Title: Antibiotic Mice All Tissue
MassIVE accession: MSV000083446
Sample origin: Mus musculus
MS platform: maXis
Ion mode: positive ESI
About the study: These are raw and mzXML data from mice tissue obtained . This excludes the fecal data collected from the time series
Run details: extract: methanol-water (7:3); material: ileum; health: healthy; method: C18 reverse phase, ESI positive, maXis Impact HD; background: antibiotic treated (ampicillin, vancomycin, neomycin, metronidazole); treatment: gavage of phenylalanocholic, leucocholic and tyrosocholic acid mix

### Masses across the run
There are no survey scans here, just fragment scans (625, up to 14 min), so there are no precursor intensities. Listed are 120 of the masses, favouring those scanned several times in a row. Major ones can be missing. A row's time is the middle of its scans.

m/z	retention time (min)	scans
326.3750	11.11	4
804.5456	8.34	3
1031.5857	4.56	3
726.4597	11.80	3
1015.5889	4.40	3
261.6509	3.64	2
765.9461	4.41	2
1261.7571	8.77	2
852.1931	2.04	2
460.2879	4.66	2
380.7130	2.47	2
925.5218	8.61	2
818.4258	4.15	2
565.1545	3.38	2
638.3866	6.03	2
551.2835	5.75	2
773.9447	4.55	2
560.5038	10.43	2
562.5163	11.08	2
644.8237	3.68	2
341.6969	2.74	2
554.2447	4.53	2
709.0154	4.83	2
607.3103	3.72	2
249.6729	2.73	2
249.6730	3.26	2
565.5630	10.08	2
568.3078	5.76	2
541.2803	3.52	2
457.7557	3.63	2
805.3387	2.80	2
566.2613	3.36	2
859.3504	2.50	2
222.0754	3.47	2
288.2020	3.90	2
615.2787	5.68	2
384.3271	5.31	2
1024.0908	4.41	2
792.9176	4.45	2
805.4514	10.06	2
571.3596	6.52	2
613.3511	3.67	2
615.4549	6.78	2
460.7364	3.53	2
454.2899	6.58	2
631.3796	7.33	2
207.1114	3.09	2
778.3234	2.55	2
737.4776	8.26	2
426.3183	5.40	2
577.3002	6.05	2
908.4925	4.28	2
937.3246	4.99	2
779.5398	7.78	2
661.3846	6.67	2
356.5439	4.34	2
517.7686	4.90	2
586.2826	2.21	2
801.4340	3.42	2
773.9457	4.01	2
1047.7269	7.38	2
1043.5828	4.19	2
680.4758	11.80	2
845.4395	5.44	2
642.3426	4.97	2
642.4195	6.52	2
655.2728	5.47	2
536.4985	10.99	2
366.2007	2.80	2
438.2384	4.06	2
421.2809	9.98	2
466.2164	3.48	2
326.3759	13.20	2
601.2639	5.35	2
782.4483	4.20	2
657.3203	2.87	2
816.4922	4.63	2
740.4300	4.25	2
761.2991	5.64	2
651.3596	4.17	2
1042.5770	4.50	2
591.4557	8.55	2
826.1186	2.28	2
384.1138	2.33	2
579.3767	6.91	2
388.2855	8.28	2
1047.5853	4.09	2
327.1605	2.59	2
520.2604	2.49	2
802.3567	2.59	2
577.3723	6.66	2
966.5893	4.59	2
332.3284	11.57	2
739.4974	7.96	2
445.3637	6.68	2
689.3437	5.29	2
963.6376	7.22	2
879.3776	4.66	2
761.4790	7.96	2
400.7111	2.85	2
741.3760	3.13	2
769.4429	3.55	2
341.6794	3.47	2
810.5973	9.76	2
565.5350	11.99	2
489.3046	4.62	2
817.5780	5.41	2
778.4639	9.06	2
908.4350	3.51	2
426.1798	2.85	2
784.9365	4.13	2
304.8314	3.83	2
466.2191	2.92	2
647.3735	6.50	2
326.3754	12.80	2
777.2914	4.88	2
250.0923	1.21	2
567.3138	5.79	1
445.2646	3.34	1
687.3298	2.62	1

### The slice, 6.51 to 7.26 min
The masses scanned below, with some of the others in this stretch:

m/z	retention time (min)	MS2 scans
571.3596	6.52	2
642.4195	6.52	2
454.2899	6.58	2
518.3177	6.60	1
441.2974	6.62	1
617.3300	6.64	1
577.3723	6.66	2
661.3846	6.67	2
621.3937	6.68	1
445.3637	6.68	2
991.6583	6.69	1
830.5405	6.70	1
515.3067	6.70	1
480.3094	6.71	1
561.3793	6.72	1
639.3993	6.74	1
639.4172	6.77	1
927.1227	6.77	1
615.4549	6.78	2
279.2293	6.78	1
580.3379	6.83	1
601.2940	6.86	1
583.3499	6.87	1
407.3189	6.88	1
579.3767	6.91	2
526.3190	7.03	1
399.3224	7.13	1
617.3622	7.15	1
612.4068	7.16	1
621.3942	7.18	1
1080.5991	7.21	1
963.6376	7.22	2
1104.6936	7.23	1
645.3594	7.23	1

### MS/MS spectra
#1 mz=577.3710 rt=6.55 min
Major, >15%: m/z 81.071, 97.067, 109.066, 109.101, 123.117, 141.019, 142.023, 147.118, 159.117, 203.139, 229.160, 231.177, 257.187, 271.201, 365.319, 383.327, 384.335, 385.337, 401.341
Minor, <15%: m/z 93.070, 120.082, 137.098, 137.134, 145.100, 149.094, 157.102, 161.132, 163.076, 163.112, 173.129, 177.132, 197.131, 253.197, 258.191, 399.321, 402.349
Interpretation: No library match. Formula: undetermined. Precursor loses C6H8O6 to 401.341. Small ions: 161.132 C12H17+, 159.117 C12H15+, 123.117 C9H15+, 109.101 C8H13+, 109.066 C7H9O+, 93.070 C7H9+, 81.071 C6H9+.

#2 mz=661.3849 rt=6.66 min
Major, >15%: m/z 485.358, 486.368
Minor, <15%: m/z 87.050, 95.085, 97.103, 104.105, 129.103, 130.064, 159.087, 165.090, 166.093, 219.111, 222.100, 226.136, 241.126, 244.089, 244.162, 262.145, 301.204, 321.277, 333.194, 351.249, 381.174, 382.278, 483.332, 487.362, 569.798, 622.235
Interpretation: Likely formula C35H58O10 ([M+Na]+, ion C35H58NaO10+). A better scan would help confirm this. Confidence 0.82.
Peak assignments:
165.090 C10H13O2+
485.358 C29H50NaO4+

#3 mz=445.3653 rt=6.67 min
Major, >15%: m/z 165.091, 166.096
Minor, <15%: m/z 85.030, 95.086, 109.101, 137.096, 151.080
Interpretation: Best ion formula, uncertain: C29H49O3+. A better scan would help confirm this. Confidence 0.74.
Peak assignments:
137.096 C9H13O+
165.091 C10H13O2+

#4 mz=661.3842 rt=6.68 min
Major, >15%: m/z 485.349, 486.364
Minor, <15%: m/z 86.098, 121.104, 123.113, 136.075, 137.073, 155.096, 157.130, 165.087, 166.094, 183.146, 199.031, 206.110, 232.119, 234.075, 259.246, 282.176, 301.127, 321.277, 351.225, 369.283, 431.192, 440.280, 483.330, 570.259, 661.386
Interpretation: Likely formula C35H58O10 ([M+Na]+, ion C35H58NaO10+). A better scan would help confirm this. Confidence 0.83.
Peak assignments:
165.087 C8H14NaO2+
485.349 C27H49O7+
661.386 C35H58NaO10+ (precursor)

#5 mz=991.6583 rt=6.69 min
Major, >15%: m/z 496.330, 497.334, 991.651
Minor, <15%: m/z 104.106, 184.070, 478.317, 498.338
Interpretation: The ion is C48H101N2O14P2+. Confidence 0.98. Likely class: Glycerophospholipids.
Peak assignments:
104.106 C5H14NO+

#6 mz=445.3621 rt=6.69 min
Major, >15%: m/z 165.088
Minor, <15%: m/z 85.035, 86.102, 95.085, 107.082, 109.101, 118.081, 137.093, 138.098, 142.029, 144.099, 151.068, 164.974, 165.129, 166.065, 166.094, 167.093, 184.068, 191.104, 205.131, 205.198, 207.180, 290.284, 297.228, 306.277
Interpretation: The ion is C29H49O3+. A better scan would help confirm this. Some main peaks are unassigned, so the spectrum may be mixed.

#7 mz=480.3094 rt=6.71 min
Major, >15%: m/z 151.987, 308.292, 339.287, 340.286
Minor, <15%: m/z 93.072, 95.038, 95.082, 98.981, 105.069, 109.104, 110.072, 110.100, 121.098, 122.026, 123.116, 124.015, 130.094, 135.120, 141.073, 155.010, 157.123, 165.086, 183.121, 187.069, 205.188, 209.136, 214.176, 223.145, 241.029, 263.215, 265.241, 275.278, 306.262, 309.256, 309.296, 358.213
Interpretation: A weak lead: LPE 18:1, C23H46NO7P, [M+H]+. Confidence 0.56.
Peak assignments:
105.069 C8H9+
123.116 C9H15+
124.015 C2H7NO3P+
155.010 C3H8O5P+
157.123 C9H17O2+
223.145 C10H24O3P+
306.262 C16H36NO4+
308.292 C20H38NO+
309.256 C16H38O3P+
339.287 C21H39O3+

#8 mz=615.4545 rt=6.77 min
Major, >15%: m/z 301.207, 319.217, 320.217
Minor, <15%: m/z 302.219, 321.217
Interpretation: The ion is C36H64NaO6+. A better scan would help confirm this. Some main peaks are unassigned, so the spectrum may be mixed.

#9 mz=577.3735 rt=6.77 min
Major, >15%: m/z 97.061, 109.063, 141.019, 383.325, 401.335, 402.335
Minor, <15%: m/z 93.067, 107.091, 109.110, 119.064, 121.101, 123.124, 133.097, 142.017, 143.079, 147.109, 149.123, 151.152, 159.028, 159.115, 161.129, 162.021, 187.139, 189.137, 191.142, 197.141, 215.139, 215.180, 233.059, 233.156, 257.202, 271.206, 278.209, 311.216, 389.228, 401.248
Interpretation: The ion is C33H53O8+. A better scan would help confirm this. Some main peaks are unassigned, so the spectrum may be mixed.

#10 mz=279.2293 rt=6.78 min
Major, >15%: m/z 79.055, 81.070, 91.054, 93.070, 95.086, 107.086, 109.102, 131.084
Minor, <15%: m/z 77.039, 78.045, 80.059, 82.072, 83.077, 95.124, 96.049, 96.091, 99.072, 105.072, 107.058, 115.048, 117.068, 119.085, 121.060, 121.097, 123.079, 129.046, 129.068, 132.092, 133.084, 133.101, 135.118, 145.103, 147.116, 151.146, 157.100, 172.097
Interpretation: The ion is C18H31O2+. Confidence 1.00.
Peak assignments:
77.039 C6H5+
79.055 C6H7+
81.070 C6H9+
91.054 C7H7+
93.070 C7H9+
95.086 C7H11+
107.086 C8H11+
109.102 C8H13+
119.085 C9H11+
123.079 C8H11O+
129.068 C10H9+
131.084 C10H11+
133.101 C10H13+
147.116 C11H15+

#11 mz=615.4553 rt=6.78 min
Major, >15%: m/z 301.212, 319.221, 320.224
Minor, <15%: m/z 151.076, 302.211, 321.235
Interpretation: The ion is C36H64NaO6+. Confidence 0.96. Likely class: Fatty Acyls.
Peak assignments:
319.221 C18H32NaO3+

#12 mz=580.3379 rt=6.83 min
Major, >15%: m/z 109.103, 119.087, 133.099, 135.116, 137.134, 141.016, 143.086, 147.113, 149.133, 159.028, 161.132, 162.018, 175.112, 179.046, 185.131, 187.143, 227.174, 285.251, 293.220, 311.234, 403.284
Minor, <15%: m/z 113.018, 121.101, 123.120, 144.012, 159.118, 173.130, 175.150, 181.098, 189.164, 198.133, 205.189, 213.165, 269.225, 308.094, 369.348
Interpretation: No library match. Formula: undetermined. Small ions: 161.132 C12H17+, 149.133 C11H17+, 121.101 C9H13+.

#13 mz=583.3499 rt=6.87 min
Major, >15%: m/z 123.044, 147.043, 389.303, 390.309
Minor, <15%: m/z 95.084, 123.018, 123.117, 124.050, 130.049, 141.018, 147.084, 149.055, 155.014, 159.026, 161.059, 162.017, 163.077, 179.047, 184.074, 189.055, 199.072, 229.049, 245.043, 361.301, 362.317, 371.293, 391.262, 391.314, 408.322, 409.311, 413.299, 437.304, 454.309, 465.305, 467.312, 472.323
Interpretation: Likely formula C31H50O10 ([M+H]+, ion C31H51O10+). Confidence 0.90.
Peak assignments:
95.084 C7H11+
123.044 C7H7O2+
123.117 C9H15+
141.018 C6H5O4+
147.043 C9H7O2+
161.059 C10H9O2+
179.047 C13H7O+
189.055 C11H9O3+
371.293 C25H39O2+
389.303 C25H41O3+

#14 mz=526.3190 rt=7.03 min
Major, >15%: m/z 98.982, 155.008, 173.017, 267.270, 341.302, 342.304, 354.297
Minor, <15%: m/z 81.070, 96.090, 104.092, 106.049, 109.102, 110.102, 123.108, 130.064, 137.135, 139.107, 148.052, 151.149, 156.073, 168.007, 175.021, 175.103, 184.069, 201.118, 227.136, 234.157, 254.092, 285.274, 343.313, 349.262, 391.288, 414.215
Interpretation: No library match. Formula: undetermined. Small ions: 109.102 C8H13+, 106.049 C3H8NO3+, 81.070 C6H9+.

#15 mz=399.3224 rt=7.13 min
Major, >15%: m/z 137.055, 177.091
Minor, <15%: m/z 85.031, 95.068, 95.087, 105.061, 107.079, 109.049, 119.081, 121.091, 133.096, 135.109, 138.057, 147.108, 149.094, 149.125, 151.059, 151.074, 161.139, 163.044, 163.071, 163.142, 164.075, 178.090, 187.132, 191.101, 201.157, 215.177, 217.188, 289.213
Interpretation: Best ion formula, uncertain: C27H43O2+. A better scan would help confirm this. Some main peaks are unassigned, so the spectrum may be mixed.

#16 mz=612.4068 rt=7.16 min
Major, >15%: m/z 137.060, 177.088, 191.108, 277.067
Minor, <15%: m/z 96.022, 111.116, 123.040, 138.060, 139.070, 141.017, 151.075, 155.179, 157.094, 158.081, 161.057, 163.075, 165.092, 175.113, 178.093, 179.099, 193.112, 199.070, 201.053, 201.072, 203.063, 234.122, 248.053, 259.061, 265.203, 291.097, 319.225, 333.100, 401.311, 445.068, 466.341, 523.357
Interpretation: Likely formula C33H54O9 ([M+NH4]+, ion C33H58NO9+). A better scan would help confirm this. Confidence 0.87.
Peak assignments:
111.116 C8H15+
137.060 C8H9O2+
141.017 C6H5O4+
151.075 C9H11O2+
155.179 C11H23+
158.081 C7H12NO3+
163.075 C10H11O2+
175.113 C12H15O+
191.108 C12H15O2+
201.053 C12H9O3+
248.053 C12H10NO5+
259.061 C14H11O5+
277.067 C14H13O6+
319.225 C20H31O3+
523.357 C30H51O7+ (C3H7NO2 lost)

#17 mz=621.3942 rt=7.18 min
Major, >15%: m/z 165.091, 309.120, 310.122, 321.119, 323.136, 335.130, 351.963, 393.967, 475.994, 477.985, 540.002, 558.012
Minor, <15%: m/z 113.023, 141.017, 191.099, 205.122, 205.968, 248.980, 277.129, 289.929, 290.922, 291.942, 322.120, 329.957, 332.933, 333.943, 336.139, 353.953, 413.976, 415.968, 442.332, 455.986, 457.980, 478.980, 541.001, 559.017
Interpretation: Best ion formula, uncertain: C31H59NO9P+. What was isolated is the M+1 isotope of that ion.

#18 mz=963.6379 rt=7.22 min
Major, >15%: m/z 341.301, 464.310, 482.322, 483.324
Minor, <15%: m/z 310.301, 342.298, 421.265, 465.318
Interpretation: The ion is C46H97N2O14P2+. Confidence 0.95. Likely class: Glycerophospholipids.
Peak assignments:
341.301 C21H41O3+
342.298 C20H40NO3+

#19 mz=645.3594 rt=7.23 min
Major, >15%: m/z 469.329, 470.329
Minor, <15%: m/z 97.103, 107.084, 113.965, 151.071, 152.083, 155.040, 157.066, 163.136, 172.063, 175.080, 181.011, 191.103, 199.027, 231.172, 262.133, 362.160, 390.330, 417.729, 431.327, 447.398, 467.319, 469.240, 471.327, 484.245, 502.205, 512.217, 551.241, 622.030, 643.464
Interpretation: Best ion formula, uncertain: C34H54NaO10+. A better scan would help confirm this. Confidence 0.82.
Peak assignments:
151.071 C7H12NaO2+
191.103 C10H16NaO2+
467.319 C23H47O9+

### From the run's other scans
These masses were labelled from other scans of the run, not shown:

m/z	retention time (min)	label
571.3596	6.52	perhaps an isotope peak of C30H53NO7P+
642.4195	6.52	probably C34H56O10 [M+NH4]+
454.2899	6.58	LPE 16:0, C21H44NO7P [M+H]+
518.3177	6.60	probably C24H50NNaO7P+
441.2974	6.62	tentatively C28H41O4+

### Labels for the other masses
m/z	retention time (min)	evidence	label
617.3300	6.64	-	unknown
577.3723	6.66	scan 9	probably C33H53O8+ (the spectrum may be mixed)
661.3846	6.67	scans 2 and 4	probably C35H58O10 [M+Na]+
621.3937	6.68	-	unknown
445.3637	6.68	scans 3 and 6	tentatively C29H49O3+
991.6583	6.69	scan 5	C48H101N2O14P2+
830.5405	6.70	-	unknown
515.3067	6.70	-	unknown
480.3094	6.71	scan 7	tentatively LPE 18:1, C23H46NO7P [M+H]+
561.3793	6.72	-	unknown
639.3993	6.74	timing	probably [M+H]+ of the molecule that gives 661.3846 (C35H58O10)
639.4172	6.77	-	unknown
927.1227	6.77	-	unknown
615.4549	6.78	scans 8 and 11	probably C36H64NaO6+ (the spectrum may be mixed)
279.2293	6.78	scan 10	C18H31O2+
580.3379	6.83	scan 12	unknown
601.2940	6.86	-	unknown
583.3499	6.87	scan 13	probably C31H50O10 [M+H]+
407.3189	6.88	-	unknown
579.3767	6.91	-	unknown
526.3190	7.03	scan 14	unknown
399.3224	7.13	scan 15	tentatively C27H43O2+ (the spectrum may be mixed)
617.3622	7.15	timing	probably [M+Na]+ of the molecule that gives 612.4068 (C33H54O9)
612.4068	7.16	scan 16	probably C33H54O9 [M+NH4]+
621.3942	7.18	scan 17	perhaps an isotope peak of C31H59NO9P+
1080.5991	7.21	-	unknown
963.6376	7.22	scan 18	C46H97N2O14P2+
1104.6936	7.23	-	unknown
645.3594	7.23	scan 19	tentatively C34H54NaO10+

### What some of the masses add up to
- At 6.67 min, 2 masses probably come from one molecule, C35H58O10: 661.3846 [M+Na]+ and 639.3993 [M+H]+.
- At 7.16 min, 2 masses probably come from one molecule, C33H54O9: 612.4068 [M+NH4]+ and 617.3622 [M+Na]+.